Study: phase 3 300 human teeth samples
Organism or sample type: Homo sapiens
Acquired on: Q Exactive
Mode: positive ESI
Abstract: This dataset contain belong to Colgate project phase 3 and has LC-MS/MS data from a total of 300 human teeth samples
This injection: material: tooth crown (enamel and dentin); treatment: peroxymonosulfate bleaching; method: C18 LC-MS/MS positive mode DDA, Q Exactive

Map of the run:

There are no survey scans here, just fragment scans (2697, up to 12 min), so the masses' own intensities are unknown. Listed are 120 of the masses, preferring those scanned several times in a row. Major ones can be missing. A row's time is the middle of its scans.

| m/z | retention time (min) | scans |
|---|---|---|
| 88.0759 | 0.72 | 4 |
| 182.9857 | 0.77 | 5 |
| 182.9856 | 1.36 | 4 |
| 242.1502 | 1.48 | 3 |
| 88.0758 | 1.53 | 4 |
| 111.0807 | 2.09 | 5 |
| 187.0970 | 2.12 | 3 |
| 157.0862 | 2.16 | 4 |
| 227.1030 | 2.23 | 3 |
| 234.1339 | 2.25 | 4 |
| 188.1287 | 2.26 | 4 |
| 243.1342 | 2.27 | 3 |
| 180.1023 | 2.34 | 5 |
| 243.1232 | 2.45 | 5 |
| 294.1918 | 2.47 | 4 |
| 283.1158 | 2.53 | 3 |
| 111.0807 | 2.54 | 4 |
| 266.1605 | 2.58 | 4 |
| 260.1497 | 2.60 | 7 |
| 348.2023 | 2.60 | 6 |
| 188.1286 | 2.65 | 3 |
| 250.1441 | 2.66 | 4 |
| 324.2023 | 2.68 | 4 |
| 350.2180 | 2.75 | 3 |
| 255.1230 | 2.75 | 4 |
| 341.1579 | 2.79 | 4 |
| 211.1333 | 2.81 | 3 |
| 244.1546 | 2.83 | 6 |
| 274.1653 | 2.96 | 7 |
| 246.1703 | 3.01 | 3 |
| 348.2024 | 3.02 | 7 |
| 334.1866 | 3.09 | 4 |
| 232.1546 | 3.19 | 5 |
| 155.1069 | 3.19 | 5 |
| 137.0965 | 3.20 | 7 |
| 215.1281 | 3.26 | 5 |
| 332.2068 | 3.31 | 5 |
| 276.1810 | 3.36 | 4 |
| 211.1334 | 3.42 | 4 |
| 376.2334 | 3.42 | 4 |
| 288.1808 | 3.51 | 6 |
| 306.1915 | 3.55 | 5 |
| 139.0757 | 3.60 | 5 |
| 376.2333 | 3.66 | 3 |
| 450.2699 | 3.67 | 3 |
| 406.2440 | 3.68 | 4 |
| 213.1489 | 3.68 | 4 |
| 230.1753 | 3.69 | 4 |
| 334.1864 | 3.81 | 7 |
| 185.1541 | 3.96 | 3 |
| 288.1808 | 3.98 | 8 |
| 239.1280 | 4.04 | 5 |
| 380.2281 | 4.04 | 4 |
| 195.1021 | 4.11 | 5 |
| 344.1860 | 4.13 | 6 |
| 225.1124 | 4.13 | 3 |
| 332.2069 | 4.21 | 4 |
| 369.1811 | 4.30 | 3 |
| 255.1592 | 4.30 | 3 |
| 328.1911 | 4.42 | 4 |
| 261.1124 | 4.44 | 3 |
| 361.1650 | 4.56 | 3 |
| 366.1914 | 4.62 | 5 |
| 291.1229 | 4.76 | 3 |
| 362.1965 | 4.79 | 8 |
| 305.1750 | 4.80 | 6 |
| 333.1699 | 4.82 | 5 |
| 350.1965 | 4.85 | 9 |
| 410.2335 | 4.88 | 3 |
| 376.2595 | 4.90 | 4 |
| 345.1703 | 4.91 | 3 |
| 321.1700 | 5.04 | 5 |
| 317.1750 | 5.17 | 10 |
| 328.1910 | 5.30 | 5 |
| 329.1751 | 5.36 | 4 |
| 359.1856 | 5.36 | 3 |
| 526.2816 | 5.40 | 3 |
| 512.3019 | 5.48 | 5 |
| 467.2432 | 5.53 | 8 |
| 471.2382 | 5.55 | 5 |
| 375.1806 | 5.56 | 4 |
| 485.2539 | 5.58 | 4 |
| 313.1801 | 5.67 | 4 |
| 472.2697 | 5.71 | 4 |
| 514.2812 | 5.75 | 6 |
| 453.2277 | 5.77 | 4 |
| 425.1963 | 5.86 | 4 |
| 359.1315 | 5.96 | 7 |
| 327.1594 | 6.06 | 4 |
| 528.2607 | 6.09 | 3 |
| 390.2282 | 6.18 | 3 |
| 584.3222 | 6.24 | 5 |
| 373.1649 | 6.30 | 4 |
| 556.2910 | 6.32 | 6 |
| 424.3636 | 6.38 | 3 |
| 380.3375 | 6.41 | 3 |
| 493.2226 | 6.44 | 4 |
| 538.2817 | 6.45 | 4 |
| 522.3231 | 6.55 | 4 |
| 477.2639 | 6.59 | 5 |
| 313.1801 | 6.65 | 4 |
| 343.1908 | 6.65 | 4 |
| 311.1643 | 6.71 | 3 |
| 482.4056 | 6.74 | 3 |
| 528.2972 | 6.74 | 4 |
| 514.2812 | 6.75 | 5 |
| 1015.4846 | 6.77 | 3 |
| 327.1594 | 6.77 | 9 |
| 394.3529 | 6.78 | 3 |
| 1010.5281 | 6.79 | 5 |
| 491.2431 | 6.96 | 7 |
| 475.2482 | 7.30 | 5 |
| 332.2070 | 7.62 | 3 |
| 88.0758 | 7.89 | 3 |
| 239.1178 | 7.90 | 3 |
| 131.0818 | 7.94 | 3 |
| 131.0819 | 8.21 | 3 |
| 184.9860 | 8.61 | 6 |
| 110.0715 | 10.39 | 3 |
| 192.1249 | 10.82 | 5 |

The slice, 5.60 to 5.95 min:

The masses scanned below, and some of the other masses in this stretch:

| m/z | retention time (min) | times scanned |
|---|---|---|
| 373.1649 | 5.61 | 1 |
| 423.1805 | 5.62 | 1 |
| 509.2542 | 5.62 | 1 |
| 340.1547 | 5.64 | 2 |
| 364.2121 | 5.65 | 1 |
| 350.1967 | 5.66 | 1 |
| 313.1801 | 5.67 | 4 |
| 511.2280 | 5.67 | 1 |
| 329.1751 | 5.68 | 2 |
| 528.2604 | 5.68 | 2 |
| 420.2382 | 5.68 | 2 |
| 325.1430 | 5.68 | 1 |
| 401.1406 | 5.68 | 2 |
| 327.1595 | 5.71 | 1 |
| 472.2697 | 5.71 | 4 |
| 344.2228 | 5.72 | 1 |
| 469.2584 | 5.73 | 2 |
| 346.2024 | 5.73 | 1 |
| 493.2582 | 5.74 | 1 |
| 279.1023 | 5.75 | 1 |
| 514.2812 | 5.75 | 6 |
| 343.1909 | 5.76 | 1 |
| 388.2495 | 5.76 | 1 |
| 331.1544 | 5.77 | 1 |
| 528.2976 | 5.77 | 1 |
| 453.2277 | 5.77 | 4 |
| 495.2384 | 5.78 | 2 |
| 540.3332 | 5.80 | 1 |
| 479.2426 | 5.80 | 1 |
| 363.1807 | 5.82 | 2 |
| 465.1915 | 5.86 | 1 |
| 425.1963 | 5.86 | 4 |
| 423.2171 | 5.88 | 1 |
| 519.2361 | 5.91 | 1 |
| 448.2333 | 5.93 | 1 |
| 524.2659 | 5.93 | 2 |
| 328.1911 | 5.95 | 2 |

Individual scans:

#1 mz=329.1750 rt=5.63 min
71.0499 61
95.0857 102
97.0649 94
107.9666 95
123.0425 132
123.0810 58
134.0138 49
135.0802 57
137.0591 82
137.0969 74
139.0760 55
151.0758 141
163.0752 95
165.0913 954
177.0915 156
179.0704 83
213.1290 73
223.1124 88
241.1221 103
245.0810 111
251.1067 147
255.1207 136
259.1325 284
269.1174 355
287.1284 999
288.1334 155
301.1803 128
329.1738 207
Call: Ion formula C20H25O4+; adduct and structure open. (p = 1.00).
Assigned peaks:
  71.0499 C4H7O+
  95.0857 C7H11+
  97.0649 C6H9O+
  135.0802 C9H11O+
  137.0591 C8H9O2+
  137.0969 C9H13O+
  139.0760 C8H11O2+
  151.0758 C9H11O2+
  163.0752 C10H11O2+
  165.0913 C10H13O2+
  177.0915 C11H13O2+
  179.0704 C10H11O3+
  213.1290 C15H17O+
  223.1124 C16H15O+
  241.1221 C16H17O2+
  245.0810 C14H13O4+
  251.1067 C17H15O2+
  259.1325 C16H19O3+
  269.1174 C17H17O3+
  287.1284 C17H19O4+
  301.1803 C19H25O3+
  329.1738 precursor

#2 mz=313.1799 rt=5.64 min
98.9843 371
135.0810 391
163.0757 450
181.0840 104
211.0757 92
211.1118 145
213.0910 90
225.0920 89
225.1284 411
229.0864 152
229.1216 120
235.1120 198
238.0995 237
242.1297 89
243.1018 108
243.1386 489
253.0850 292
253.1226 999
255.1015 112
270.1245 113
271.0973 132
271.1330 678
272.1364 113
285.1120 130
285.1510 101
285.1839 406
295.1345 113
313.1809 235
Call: Likely formula C20H24O3 ([M+H]+, ion C20H25O3+). (p = 0.91).
Assigned peaks:
  135.0810 C9H11O+
  163.0757 C10H11O2+
  211.0757 C14H11O2+
  211.1118 C15H15O+
  213.0910 C14H13O2+
  225.0920 C15H13O2+
  225.1284 C16H17O+
  229.0864 C14H13O3+
  235.1120 C17H15O+
  238.0995 C16H14O2+•
  243.1018 C15H15O3+
  243.1386 C16H19O2+
  253.1226 C17H17O2+
  255.1015 C16H15O3+
  271.1330 C17H19O3+
  313.1809 precursor

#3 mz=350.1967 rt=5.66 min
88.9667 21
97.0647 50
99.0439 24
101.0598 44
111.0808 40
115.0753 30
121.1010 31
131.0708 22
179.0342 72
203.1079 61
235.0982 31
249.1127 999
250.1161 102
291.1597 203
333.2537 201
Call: Likely formula C19H24O5 ([M+NH4]+, ion C19H28NO5+). (p = 0.93). Class: Coumarins and derivatives.
Assigned peaks:
  97.0647 C6H9O+
  101.0598 C5H9O2+
  111.0808 C7H11O+
  179.0342 C9H7O4+
  203.1079 C13H15O2+
  249.1127 C14H17O4+
  291.1597 C17H23O4+

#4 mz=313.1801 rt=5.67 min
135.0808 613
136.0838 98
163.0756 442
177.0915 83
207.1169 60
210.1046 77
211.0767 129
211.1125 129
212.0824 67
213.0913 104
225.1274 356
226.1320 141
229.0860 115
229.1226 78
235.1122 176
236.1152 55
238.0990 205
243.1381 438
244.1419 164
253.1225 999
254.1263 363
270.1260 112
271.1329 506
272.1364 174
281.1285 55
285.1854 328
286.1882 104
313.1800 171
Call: Ion formula C20H25O3+; adduct and structure open. (p = 1.00). Class: Prenol lipids.
Assigned peaks:
  135.0808 C9H11O+
  163.0756 C10H11O2+
  177.0915 C11H13O2+
  207.1169 C16H15+
  211.0767 C14H11O2+
  211.1125 C15H15O+
  213.0913 C14H13O2+
  225.1274 C16H17O+
  229.0860 C14H13O3+
  229.1226 C15H17O2+
  235.1122 C17H15O+
  238.0990 C16H14O2+•
  243.1381 C16H19O2+
  253.1225 C17H17O2+
  270.1260 C17H18O3+•
  271.1329 C17H19O3+
  285.1854 C19H25O2+
  313.1800 precursor

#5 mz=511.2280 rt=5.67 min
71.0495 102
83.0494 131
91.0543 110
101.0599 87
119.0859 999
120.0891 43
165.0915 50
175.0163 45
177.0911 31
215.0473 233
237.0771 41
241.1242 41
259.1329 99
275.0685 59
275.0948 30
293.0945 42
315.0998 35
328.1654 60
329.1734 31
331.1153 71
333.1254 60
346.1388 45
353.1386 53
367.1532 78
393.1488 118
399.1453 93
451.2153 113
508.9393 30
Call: Ion formula probably C29H36O6P+. This scan alone may not settle the call. (p = 0.66).
Assigned peaks:
  71.0495 C4H7O+
  83.0494 C5H7O+
  91.0543 C7H7+
  101.0599 C5H9O2+
  119.0859 C9H11+
  165.0915 C10H13O2+
  175.0163 C6H8O4P+
  215.0473 C9H12O4P+
  259.1329 C16H19O3+
  275.0685 C11H16O6P+
  293.0945 C15H18O4P+
  333.1254 C18H22O4P+

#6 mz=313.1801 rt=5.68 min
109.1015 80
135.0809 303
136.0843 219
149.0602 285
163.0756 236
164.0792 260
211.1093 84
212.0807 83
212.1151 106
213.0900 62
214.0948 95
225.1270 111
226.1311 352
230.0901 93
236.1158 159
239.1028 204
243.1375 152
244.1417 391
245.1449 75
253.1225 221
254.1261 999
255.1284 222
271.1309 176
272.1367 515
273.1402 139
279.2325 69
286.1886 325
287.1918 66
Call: Ion formula C20H25O3+; adduct and structure open. This scan alone may not settle the call. Some main peaks are unassigned, so the spectrum may be mixed.

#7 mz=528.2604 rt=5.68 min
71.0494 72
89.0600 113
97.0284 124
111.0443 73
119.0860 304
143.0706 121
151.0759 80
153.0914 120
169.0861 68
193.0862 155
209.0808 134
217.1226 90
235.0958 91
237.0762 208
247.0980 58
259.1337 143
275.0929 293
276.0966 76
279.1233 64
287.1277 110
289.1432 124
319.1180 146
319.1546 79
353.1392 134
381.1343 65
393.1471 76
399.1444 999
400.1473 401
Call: Likely formula C29H34O8 ([M+NH4]+, ion C29H38NO8+). This scan alone may not settle the call. (p = 0.86).
Assigned peaks:
  71.0494 C4H7O+
  97.0284 C5H5O2+
  111.0443 C6H7O2+
  119.0860 C9H11+
  143.0706 C7H11O3+
  151.0759 C9H11O2+
  153.0914 C9H13O2+
  169.0861 C9H13O3+
  193.0862 C11H13O3+
  209.0808 C11H13O4+
  217.1226 C14H17O2+
  237.0762 C12H13O5+
  247.0980 C14H15O4+
  259.1337 C16H19O3+
  275.0929 C15H15O5+
  279.1233 C15H19O5+
  287.1277 C17H19O4+
  289.1432 C17H21O4+
  319.1180 C17H19O6+
  319.1546 C18H23O5+
  353.1392 C21H21O5+
  381.1343 C22H21O6+
  399.1444 C22H23O7+

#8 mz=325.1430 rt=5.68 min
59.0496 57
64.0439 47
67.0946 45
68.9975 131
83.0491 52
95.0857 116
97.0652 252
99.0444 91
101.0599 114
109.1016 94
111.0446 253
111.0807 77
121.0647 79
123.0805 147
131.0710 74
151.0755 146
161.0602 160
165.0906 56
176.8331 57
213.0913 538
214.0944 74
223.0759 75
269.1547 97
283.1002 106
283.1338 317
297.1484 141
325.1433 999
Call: Ion formula C20H21O4+; adduct and structure open. (p = 1.00).
Assigned peaks:
  59.0496 C3H7O+
  68.9975 C3HO2+
  83.0491 C5H7O+
  95.0857 C7H11+
  97.0652 C6H9O+
  99.0444 C5H7O2+
  101.0599 C5H9O2+
  109.1016 C8H13+
  111.0446 C6H7O2+
  111.0807 C7H11O+
  121.0647 C8H9O+
  131.0710 C6H11O3+
  151.0755 C9H11O2+
  161.0602 C10H9O2+
  165.0906 C10H13O2+
  213.0913 C14H13O2+
  223.0759 C15H11O2+
  269.1547 C18H21O2+
  283.1338 C18H19O3+
  297.1484 C19H21O3+
  325.1433 precursor

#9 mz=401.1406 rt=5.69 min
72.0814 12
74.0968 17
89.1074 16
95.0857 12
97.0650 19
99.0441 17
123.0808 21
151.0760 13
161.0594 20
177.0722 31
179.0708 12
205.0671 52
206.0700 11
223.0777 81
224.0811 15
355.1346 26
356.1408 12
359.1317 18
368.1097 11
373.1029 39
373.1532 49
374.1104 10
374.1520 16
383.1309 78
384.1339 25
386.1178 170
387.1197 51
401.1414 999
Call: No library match. No confident formula. Neutral losses: H2O to 383.1309, C2H2O to 359.1317, CH2O2 to 355.1346. By mass alone: 99.0441 C5H7O2+, 97.0650 C6H9O+, 95.0857 C7H11+, 89.1074 C4H13N2+, 74.0968 C4H12N+, 72.0814 C4H10N+.

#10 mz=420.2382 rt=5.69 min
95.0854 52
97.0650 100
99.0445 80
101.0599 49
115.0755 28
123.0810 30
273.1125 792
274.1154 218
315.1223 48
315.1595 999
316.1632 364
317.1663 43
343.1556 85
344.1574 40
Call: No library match. No confident formula. By mass alone: 99.0445 C5H7O2+, 97.0650 C6H9O+, 95.0854 C7H11+.

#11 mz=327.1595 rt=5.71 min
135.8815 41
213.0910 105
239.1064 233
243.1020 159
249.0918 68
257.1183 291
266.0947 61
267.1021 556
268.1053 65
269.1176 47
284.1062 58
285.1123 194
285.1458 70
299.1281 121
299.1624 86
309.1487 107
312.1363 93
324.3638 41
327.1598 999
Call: Ion formula C20H23O4+; adduct and structure open. (p = 1.00).
Assigned peaks:
  213.0910 C14H13O2+
  239.1064 C16H15O2+
  243.1020 C15H15O3+
  249.0918 C17H13O2+
  257.1183 C16H17O3+
  266.0947 C17H14O3+•
  267.1021 C17H15O3+
  269.1176 C17H17O3+
  284.1062 C17H16O4+•
  285.1123 C17H17O4+
  299.1281 C18H19O4+
  309.1487 C20H21O3+
  312.1363 C19H20O4+•
  327.1598 precursor

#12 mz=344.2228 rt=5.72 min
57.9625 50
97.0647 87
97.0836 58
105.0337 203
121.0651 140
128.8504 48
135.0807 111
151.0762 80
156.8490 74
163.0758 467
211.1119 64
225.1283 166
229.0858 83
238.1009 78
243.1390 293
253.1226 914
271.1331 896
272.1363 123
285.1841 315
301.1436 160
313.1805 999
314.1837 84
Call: Ion formula probably C21H30NO3+. (p = 0.63).
Assigned peaks:
  97.0647 C6H9O+
  105.0337 C7H5O+
  121.0651 C8H9O+
  135.0807 C9H11O+
  151.0762 C9H11O2+
  163.0758 C10H11O2+
  211.1119 C15H15O+
  225.1283 C16H17O+
  229.0858 C14H13O3+
  243.1390 C16H19O2+
  271.1331 C17H19O3+
  313.1805 C20H25O3+

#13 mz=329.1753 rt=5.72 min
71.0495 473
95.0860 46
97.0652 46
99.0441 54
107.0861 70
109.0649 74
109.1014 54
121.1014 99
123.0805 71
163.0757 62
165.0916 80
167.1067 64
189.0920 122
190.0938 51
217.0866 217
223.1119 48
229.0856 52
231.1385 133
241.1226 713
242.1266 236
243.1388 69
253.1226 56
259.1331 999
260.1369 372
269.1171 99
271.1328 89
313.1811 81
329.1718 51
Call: Likely formula C20H24O4 ([M+H]+, ion C20H25O4+). (p = 0.85).
Assigned peaks:
  71.0495 C4H7O+
  95.0860 C7H11+
  97.0652 C6H9O+
  99.0441 C5H7O2+
  107.0861 C8H11+
  109.0649 C7H9O+
  109.1014 C8H13+
  121.1014 C9H13+
  163.0757 C10H11O2+
  165.0916 C10H13O2+
  167.1067 C10H15O2+
  189.0920 C12H13O2+
  217.0866 C13H13O3+
  223.1119 C16H15O+
  229.0856 C14H13O3+
  231.1385 C15H19O2+
  241.1226 C16H17O2+
  243.1388 C16H19O2+
  253.1226 C17H17O2+
  259.1331 C16H19O3+
  269.1171 C17H17O3+
  271.1328 C17H19O3+
  329.1718 precursor

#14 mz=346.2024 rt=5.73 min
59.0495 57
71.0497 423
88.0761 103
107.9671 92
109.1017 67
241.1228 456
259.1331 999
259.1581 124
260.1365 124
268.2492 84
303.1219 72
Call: Ion formula probably C20H28NO4+. (p = 0.62).
Structure candidates for C20H24O4 [M+NH4]+, most likely first:
  (4-butanoyloxy-2,3-dimethylnaphthalen-1-yl) butanoate, CCCC(=O)Oc1c(C)c(C)c(OC(=O)CCC)c2ccccc12, p=7%
  Cc1c(C)c(OC(=O)C(C)C)c2ccccc2c1OC(=O)C(C)C, p=6%
  CCc1cc(OC(=O)C(C)C)c2ccccc2c1OC(=O)C(C)C, p=3%
  none of these, p=84%
Assigned peaks:
  59.0495 C3H7O+
  71.0497 C4H7O+
  109.1017 C8H13+
  241.1228 C16H17O2+
  259.1331 C16H19O3+
  259.1581 C16H21NO2+•

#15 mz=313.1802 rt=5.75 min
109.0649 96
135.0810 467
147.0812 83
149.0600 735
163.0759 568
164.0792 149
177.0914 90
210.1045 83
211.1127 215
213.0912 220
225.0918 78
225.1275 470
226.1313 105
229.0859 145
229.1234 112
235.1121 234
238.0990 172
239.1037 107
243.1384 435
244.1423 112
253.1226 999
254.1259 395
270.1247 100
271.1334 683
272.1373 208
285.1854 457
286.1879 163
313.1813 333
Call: Likely formula C20H24O3 ([M+H]+, ion C20H25O3+). (p = 0.93).
Assigned peaks:
  109.0649 C7H9O+
  135.0810 C9H11O+
  147.0812 C10H11O+
  149.0600 C9H9O2+
  163.0759 C10H11O2+
  177.0914 C11H13O2+
  211.1127 C15H15O+
  213.0912 C14H13O2+
  225.0918 C15H13O2+
  225.1275 C16H17O+
  229.0859 C14H13O3+
  229.1234 C15H17O2+
  235.1121 C17H15O+
  238.0990 C16H14O2+•
  243.1384 C16H19O2+
  253.1226 C17H17O2+
  270.1247 C17H18O3+•
  271.1334 C17H19O3+
  285.1854 C19H25O2+
  313.1813 precursor

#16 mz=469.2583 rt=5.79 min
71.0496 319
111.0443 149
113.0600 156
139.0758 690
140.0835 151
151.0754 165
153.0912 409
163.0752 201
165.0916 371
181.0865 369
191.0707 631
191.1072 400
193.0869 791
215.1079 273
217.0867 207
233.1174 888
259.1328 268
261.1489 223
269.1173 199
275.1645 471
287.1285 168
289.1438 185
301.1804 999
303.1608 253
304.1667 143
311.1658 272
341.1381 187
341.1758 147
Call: Likely formula C28H36O6 ([M+H]+, ion C28H37O6+). This scan alone may not settle the call. (p = 0.73).
Assigned peaks:
  71.0496 C4H7O+
  111.0443 C6H7O2+
  113.0600 C6H9O2+
  139.0758 C8H11O2+
  151.0754 C9H11O2+
  153.0912 C9H13O2+
  163.0752 C10H11O2+
  165.0916 C10H13O2+
  181.0865 C10H13O3+
  191.0707 C11H11O3+
  191.1072 C12H15O2+
  193.0869 C11H13O3+
  215.1079 C14H15O2+
  217.0867 C13H13O3+
  233.1174 C14H17O3+
  259.1328 C16H19O3+
  261.1489 C16H21O3+
  269.1173 C17H17O3+
  275.1645 C17H23O3+
  287.1285 C17H19O4+
  289.1438 C17H21O4+
  301.1804 C19H25O3+
  303.1608 C18H23O4+
  304.1667 C18H24O4+•
  311.1658 C20H23O3+
  341.1381 C20H21O5+
  341.1758 C21H25O4+

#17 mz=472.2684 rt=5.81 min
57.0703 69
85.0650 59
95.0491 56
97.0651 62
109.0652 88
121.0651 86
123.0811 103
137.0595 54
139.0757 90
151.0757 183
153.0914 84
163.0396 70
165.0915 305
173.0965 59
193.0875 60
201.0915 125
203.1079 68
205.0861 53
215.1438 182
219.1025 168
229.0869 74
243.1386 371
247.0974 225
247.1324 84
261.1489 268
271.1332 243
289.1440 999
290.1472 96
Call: Likely formula C27H34O6 ([M+NH4]+, ion C27H38NO6+). (p = 0.87).
Assigned peaks:
  57.0703 C4H9+
  85.0650 C5H9O+
  95.0491 C6H7O+
  97.0651 C6H9O+
  109.0652 C7H9O+
  121.0651 C8H9O+
  137.0595 C8H9O2+
  139.0757 C8H11O2+
  151.0757 C9H11O2+
  153.0914 C9H13O2+
  163.0396 C9H7O3+
  165.0915 C10H13O2+
  173.0965 C12H13O+
  201.0915 C13H13O2+
  203.1079 C13H15O2+
  205.0861 C12H13O3+
  215.1438 C15H19O+
  219.1025 C13H15O3+
  229.0869 C14H13O3+
  243.1386 C16H19O2+
  247.0974 C14H15O4+
  261.1489 C16H21O3+
  271.1332 C17H19O3+
  289.1440 C17H21O4+

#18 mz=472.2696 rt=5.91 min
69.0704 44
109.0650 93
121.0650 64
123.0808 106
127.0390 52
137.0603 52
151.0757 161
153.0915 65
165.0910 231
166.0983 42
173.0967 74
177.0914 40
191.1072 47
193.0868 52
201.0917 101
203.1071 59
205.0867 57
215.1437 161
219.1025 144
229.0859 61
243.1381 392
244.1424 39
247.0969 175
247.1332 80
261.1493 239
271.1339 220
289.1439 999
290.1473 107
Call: Likely formula C27H34O6 ([M+NH4]+, ion C27H38NO6+). (p = 0.88).
Assigned peaks:
  69.0704 C5H9+
  109.0650 C7H9O+
  121.0650 C8H9O+
  127.0390 C6H7O3+
  137.0603 C8H9O2+
  151.0757 C9H11O2+
  153.0915 C9H13O2+
  165.0910 C10H13O2+
  173.0967 C12H13O+
  177.0914 C11H13O2+
  191.1072 C12H15O2+
  193.0868 C11H13O3+
  201.0917 C13H13O2+
  203.1071 C13H15O2+
  205.0867 C12H13O3+
  215.1437 C15H19O+
  219.1025 C13H15O3+
  229.0859 C14H13O3+
  243.1381 C16H19O2+
  247.0969 C14H15O4+
  247.1332 C15H19O3+
  261.1493 C16H21O3+
  271.1339 C17H19O3+
  289.1439 C17H21O4+

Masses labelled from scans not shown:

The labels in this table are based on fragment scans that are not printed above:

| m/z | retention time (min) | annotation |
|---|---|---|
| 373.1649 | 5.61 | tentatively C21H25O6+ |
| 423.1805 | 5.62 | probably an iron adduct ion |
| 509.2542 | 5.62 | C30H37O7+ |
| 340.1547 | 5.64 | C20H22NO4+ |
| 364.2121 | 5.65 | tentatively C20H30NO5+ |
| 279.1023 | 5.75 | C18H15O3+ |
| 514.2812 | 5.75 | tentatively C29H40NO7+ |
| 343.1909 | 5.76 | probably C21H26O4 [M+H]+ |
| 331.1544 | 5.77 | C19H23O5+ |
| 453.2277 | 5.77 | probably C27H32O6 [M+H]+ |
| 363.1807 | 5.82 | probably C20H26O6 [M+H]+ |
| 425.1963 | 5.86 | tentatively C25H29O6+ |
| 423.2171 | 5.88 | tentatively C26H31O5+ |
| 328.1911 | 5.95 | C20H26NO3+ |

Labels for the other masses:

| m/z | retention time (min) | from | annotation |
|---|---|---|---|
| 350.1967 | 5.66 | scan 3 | probably C19H24O5 [M+NH4]+ |
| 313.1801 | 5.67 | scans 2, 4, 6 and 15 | probably C20H24O3 [M+H]+ |
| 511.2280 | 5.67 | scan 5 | tentatively C29H36O6P+ |
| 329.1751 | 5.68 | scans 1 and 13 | probably C20H24O4 [M+H]+ |
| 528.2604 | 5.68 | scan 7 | probably C29H34O8 [M+NH4]+ |
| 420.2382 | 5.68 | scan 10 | unlabelled |
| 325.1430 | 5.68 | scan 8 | C20H21O4+ |
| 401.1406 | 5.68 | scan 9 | unlabelled |
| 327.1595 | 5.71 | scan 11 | C20H23O4+ |
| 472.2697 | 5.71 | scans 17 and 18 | probably C27H34O6 [M+NH4]+ |
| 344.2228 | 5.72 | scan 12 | tentatively C21H30NO3+ |
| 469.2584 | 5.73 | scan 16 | probably C28H36O6 [M+H]+ |
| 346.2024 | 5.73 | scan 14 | tentatively C20H28NO4+ |
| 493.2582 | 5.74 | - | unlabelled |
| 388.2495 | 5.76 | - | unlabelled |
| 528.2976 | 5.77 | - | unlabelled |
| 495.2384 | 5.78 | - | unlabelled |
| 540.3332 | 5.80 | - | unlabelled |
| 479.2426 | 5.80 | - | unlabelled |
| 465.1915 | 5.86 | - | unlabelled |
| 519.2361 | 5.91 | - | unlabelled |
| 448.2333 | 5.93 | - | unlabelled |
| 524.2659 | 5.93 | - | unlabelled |